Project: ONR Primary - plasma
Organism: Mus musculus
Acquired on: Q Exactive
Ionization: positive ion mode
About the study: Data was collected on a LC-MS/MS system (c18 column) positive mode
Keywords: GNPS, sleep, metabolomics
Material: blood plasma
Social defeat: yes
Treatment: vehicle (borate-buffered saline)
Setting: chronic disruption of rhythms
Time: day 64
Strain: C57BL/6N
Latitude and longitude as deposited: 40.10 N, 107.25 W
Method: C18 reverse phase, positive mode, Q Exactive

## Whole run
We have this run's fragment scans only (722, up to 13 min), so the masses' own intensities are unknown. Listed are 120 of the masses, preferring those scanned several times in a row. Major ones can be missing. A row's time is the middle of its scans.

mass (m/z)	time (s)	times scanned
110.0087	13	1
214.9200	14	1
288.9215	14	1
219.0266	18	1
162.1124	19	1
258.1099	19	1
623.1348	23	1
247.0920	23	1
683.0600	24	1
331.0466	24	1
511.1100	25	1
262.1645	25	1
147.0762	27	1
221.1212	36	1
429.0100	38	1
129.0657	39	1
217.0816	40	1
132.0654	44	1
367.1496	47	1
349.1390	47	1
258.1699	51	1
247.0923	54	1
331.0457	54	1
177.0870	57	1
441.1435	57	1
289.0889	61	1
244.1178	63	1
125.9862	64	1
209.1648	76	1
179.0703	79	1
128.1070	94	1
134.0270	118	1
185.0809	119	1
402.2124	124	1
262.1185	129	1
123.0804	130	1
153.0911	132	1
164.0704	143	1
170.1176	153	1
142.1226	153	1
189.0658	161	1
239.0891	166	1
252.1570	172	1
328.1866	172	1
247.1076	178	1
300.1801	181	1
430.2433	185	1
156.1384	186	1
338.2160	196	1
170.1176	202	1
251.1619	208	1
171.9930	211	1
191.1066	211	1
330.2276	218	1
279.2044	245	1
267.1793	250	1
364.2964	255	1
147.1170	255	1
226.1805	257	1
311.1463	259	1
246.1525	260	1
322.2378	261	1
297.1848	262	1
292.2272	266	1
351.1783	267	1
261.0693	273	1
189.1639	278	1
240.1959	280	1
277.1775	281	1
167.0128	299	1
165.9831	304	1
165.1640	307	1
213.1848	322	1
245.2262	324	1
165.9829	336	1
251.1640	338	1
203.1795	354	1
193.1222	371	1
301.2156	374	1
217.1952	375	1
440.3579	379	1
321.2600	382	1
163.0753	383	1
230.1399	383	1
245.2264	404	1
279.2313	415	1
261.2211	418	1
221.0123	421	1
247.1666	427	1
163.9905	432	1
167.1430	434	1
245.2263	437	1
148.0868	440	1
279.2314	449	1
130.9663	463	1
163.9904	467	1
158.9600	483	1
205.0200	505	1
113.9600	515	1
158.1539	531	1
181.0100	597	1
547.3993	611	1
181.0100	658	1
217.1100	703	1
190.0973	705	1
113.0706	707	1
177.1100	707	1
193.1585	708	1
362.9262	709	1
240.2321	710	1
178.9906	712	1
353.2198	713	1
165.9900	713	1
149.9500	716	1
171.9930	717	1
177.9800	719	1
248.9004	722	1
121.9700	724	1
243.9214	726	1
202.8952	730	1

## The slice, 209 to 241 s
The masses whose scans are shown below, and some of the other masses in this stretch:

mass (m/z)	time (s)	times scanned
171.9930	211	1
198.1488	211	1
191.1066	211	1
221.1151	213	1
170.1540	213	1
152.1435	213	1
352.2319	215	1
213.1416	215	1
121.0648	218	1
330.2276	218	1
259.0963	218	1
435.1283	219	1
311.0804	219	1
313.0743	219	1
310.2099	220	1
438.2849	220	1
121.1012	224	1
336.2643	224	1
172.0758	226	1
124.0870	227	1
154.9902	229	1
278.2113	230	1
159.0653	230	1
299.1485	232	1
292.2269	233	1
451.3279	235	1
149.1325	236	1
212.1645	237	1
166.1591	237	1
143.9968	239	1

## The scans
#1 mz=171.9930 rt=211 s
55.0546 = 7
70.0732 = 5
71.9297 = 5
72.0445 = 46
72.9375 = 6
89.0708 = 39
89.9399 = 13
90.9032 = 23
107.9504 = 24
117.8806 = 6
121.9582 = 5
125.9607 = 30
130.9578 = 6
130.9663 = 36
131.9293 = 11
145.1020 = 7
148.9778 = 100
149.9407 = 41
Likely inorganic or metal-containing ion.

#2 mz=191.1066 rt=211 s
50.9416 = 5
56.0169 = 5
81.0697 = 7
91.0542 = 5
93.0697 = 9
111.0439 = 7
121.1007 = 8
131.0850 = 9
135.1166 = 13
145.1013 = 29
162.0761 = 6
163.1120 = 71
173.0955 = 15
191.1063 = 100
The ion is C12H15O2+.
Peak assignments: 81.0697 = C6H9+ (C6H6O2 lost); 91.0542 = C7H7+ (C5H8O2 lost); 93.0697 = C7H9+ (C5H6O2 lost); 111.0439 = C6H7O2+ (C6H8 lost); 121.1007 = C9H13+ (C3H2O2 lost); 131.0850 = C10H11+ (C2H4O2 lost); 135.1166 = C10H15+ (C2O2 lost); 145.1013 = C11H13+ (CH2O2 lost); 163.1120 = C11H15O+ (CO lost); 173.0955 = C12H13O+ (H2O lost); 191.1063 = precursor

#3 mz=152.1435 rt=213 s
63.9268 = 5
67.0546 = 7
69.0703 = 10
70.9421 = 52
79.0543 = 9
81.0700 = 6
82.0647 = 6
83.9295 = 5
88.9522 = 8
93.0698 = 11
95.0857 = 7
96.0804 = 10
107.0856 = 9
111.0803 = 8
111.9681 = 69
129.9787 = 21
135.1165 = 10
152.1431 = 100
The ion is C10H18N+. Some main peaks are unassigned, so the spectrum may be mixed.

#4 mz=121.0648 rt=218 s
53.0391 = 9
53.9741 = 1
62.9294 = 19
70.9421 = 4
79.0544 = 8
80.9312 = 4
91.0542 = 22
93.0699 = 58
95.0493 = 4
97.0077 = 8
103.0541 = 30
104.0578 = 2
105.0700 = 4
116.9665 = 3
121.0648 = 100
The ion is C8H9O+.
Peak assignments: 53.0391 = C4H5+ (C4H4O lost); 79.0544 = C6H7+ (C2H2O lost); 91.0542 = C7H7+ (CH2O lost); 93.0699 = C7H9+ (CO lost); 95.0493 = C6H7O+ (C2H2 lost); 103.0541 = C8H7+ (H2O lost); 121.0648 = precursor

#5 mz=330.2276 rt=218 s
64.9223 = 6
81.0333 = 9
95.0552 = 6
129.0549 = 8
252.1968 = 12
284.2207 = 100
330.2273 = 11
The ion is C17H32NO5+.
Peak assignments: 81.0333 = C5H5O+; 129.0549 = C6H9O3+; 252.1968 = C15H26NO2+ (C2H6O3 lost); 284.2207 = C16H30NO3+ (CH2O2 lost); 330.2273 = precursor

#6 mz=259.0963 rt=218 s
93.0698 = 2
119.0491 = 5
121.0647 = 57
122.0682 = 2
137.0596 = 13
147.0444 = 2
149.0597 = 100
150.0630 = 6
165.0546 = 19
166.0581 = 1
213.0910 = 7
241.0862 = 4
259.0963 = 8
The ion is C15H15O4+.
Peak assignments: 119.0491 = C8H7O+ (C7H8O3 lost); 121.0647 = C8H9O+ (C7H6O3 lost); 137.0596 = C8H9O2+ (C7H6O2 lost); 149.0597 = C9H9O2+ (C6H6O2 lost); 165.0546 = C9H9O3+ (C6H6O lost); 213.0910 = C14H13O2+ (CH2O2 lost); 259.0963 = precursor

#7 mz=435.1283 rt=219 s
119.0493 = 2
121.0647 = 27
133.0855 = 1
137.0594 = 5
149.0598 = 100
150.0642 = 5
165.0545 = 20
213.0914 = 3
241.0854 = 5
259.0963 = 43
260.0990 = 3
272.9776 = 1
The ion is C21H23O10+.
Peak assignments: 121.0647 = C8H9O+; 137.0594 = C8H9O2+; 149.0598 = C9H9O2+; 165.0545 = C9H9O3+; 241.0854 = C15H13O3+ (C6H10O7 lost); 259.0963 = C15H15O4+ (C6H8O6 lost)

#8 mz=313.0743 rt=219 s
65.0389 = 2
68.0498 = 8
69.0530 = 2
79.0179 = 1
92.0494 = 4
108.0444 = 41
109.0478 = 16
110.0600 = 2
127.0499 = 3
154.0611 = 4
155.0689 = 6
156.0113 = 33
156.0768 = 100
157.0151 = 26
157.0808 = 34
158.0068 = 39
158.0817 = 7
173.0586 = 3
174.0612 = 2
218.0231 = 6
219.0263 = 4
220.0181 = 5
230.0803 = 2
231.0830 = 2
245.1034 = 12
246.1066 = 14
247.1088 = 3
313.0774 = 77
Small ions: 156.0768 C6H10N3O2+, 108.0444 C6H6NO+, 68.0498 C4H6N+.

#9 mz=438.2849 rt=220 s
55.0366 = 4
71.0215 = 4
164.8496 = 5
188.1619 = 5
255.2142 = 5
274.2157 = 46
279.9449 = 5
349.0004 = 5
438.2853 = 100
Candidate ion formulas, none certain: C24H40NO6+, score 0.17.

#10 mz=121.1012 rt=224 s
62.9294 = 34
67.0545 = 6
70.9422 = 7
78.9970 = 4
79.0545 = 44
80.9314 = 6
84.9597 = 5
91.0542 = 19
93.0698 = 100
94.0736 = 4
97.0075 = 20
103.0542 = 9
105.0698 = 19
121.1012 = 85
The ion is C9H13+.
Peak assignments: 67.0545 = C5H7+ (C4H6 lost); 79.0545 = C6H7+ (C3H6 lost); 91.0542 = C7H7+ (C2H6 lost); 93.0698 = C7H9+ (C2H4 lost); 105.0698 = C8H9+ (CH4 lost); 121.1012 = precursor

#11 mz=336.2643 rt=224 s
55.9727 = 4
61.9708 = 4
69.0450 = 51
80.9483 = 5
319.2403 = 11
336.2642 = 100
C19H34N3O2+; most likely C19H33N3O2 as [M+H]+. No structure assigned. This scan alone may not settle the call.
Peak assignments: 69.0450 = C3H5N2+; 336.2642 = precursor

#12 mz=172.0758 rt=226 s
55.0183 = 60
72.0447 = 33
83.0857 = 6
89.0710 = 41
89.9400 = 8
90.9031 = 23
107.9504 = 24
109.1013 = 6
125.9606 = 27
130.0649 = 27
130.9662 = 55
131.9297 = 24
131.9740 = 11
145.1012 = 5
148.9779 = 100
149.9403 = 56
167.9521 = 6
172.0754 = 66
Best ion formula, uncertain: C11H10NO+. Some main peaks are unassigned, so the spectrum may be mixed.

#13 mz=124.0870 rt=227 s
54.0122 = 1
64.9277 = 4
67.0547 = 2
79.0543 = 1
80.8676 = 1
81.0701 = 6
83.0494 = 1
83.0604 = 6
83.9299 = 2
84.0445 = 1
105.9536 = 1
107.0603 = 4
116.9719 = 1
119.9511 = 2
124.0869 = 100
The ion is C6H10N3+.

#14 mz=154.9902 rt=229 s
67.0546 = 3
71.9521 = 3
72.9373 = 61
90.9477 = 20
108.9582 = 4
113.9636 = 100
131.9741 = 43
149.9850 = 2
Likely inorganic or metal-containing ion.

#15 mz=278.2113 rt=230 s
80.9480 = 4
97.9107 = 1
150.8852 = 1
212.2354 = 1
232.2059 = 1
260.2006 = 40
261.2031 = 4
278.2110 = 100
C17H28NO2+; most likely C17H27NO2 as [M+H]+. No structure assigned.
Peak assignments: 260.2006 = C17H26NO+ (H2O lost); 278.2110 = precursor

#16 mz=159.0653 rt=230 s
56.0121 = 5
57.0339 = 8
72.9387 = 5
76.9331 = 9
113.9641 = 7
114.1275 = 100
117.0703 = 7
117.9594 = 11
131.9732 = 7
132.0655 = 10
Best ion formula, uncertain: C7H11O4+. The call may need more than this one scan. Some main peaks are unassigned, so the spectrum may be mixed.

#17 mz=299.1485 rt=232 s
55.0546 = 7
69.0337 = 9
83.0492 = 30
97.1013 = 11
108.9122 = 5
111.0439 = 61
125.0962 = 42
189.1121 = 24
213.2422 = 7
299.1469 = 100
Candidate ion formulas, none certain: C15H23O6+, score 0.88. Top candidate: [M+H]+ of C15H22O6. Assuming C15H23O6+: fragment formulas: 189.1121 C9H17O4+, 125.0962 C8H13O+, 111.0439 C6H7O2+, 97.1013 C7H13+, 83.0492 C5H7O+, 69.0337 C4H5O+, 55.0546 C4H7+.

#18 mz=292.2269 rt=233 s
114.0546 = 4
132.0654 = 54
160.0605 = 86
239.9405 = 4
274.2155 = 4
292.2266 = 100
The ion is C18H30NO2+. This scan alone may not settle the call. Some main peaks are unassigned, so the spectrum may be mixed.

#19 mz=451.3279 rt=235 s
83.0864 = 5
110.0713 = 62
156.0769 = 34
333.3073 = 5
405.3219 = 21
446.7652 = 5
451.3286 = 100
The ion is C24H43N4O4+.
Peak assignments: 83.0864 = C6H11+; 110.0713 = C5H8N3+; 156.0769 = C6H10N3O2+; 405.3219 = C23H41N4O2+ (CH2O2 lost); 451.3286 = precursor

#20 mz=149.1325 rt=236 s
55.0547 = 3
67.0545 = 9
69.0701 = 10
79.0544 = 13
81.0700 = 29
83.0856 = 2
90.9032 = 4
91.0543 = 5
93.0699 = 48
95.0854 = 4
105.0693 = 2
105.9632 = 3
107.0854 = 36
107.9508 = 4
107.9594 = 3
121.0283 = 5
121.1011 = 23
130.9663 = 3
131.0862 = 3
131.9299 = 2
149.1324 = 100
The ion is C11H17+.
Peak assignments: 55.0547 = C4H7+ (C7H10 lost); 67.0545 = C5H7+ (C6H10 lost); 69.0701 = C5H9+ (C6H8 lost); 79.0544 = C6H7+ (C5H10 lost); 81.0700 = C6H9+ (C5H8 lost); 83.0856 = C6H11+ (C5H6 lost); 91.0543 = C7H7+ (C4H10 lost); 93.0699 = C7H9+ (C4H8 lost); 95.0854 = C7H11+ (C4H6 lost); 105.0693 = C8H9+ (C3H8 lost); 107.0854 = C8H11+ (C3H6 lost); 121.1011 = C9H13+ (C2H4 lost); 149.1324 = precursor

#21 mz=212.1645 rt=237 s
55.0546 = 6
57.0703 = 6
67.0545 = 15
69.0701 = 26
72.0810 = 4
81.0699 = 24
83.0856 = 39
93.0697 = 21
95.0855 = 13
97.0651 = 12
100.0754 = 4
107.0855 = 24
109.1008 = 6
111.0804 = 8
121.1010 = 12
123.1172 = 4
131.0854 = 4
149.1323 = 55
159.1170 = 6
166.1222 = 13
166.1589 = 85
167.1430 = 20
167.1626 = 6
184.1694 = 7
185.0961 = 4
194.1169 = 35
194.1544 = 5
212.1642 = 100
The ion is C12H22NO2+.
Peak assignments: 55.0546 = C4H7+ (C8H15NO2 lost); 57.0703 = C4H9+ (C8H13NO2 lost); 67.0545 = C5H7+ (C7H15NO2 lost); 69.0701 = C5H9+ (C7H13NO2 lost); 72.0810 = C4H10N+ (C8H12O2 lost); 81.0699 = C6H9+ (C6H13NO2 lost); 83.0856 = C6H11+ (C6H11NO2 lost); 93.0697 = C7H9+ (C5H13NO2 lost); 95.0855 = C7H11+ (C5H11NO2 lost); 97.0651 = C6H9O+ (C6H13NO lost); 100.0754 = C5H10NO+ (C7H12O lost); 107.0855 = C8H11+ (C4H11NO2 lost); 109.1008 = C8H13+ (C4H9NO2 lost); 111.0804 = C7H11O+ (C5H11NO lost); 121.1010 = C9H13+ (C3H9NO2 lost); 123.1172 = C9H15+ (C3H7NO2 lost); 131.0854 = C10H11+; 149.1323 = C11H17+ (CH5NO2 lost); 159.1170 = C12H15+ (2 H2O + NH3 lost); 166.1222 = C10H16NO+ (C2H6O lost); 166.1589 = C11H20N+ (CH2O2 lost); 167.1430 = C11H19O+ (CH3NO lost); 184.1694 = C11H22NO+ (CO lost); 194.1544 = C12H20NO+ (H2O lost); 212.1642 = precursor

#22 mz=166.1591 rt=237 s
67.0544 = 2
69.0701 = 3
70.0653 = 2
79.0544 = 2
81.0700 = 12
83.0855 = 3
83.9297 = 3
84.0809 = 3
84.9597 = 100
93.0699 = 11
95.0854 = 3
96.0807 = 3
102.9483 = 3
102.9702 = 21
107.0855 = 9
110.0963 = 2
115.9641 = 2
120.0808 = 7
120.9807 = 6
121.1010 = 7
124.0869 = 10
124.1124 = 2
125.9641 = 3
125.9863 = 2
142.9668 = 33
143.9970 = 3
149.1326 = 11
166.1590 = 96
The ion is C11H20N+. This ion alone may not settle the call. Some main peaks are unassigned, so the spectrum may be mixed.

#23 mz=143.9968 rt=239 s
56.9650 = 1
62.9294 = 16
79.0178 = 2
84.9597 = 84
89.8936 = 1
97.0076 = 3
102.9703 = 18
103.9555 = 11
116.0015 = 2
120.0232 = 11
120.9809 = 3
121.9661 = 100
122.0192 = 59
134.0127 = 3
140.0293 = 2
Likely inorganic or metal-containing ion. This scan alone may not settle the call.

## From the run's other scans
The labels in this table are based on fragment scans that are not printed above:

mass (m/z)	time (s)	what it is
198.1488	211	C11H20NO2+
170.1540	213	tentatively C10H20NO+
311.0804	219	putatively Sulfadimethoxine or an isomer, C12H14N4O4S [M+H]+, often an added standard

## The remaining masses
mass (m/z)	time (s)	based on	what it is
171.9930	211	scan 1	probably an inorganic or metal-containing ion
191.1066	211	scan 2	C12H15O2+
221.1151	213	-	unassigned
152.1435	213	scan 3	probably C10H18N+ (the spectrum may be mixed)
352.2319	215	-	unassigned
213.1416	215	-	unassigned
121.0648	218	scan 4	C8H9O+
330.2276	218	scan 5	C17H32NO5+
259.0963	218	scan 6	C15H15O4+
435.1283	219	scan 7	C21H23O10+
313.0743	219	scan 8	unassigned
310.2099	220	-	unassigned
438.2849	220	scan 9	unassigned
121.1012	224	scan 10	C9H13+
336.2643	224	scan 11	probably C19H33N3O2 [M+H]+
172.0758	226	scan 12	tentatively C11H10NO+ (the spectrum may be mixed)
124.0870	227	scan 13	probably C6H10N3+
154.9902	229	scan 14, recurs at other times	probably an inorganic or metal-containing ion (perhaps background, or a peak's tail)
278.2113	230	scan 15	probably C17H27NO2 [M+H]+
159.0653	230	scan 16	tentatively C7H11O4+ (the spectrum may be mixed)
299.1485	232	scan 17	unassigned
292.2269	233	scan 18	probably C18H30NO2+ (the spectrum may be mixed)
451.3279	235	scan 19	C24H43N4O4+
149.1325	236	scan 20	C11H17+
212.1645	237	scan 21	C12H22NO2+
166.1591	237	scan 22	probably C11H20N+ (the spectrum may be mixed)
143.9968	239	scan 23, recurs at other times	probably an inorganic or metal-containing ion (perhaps background, or a peak's tail)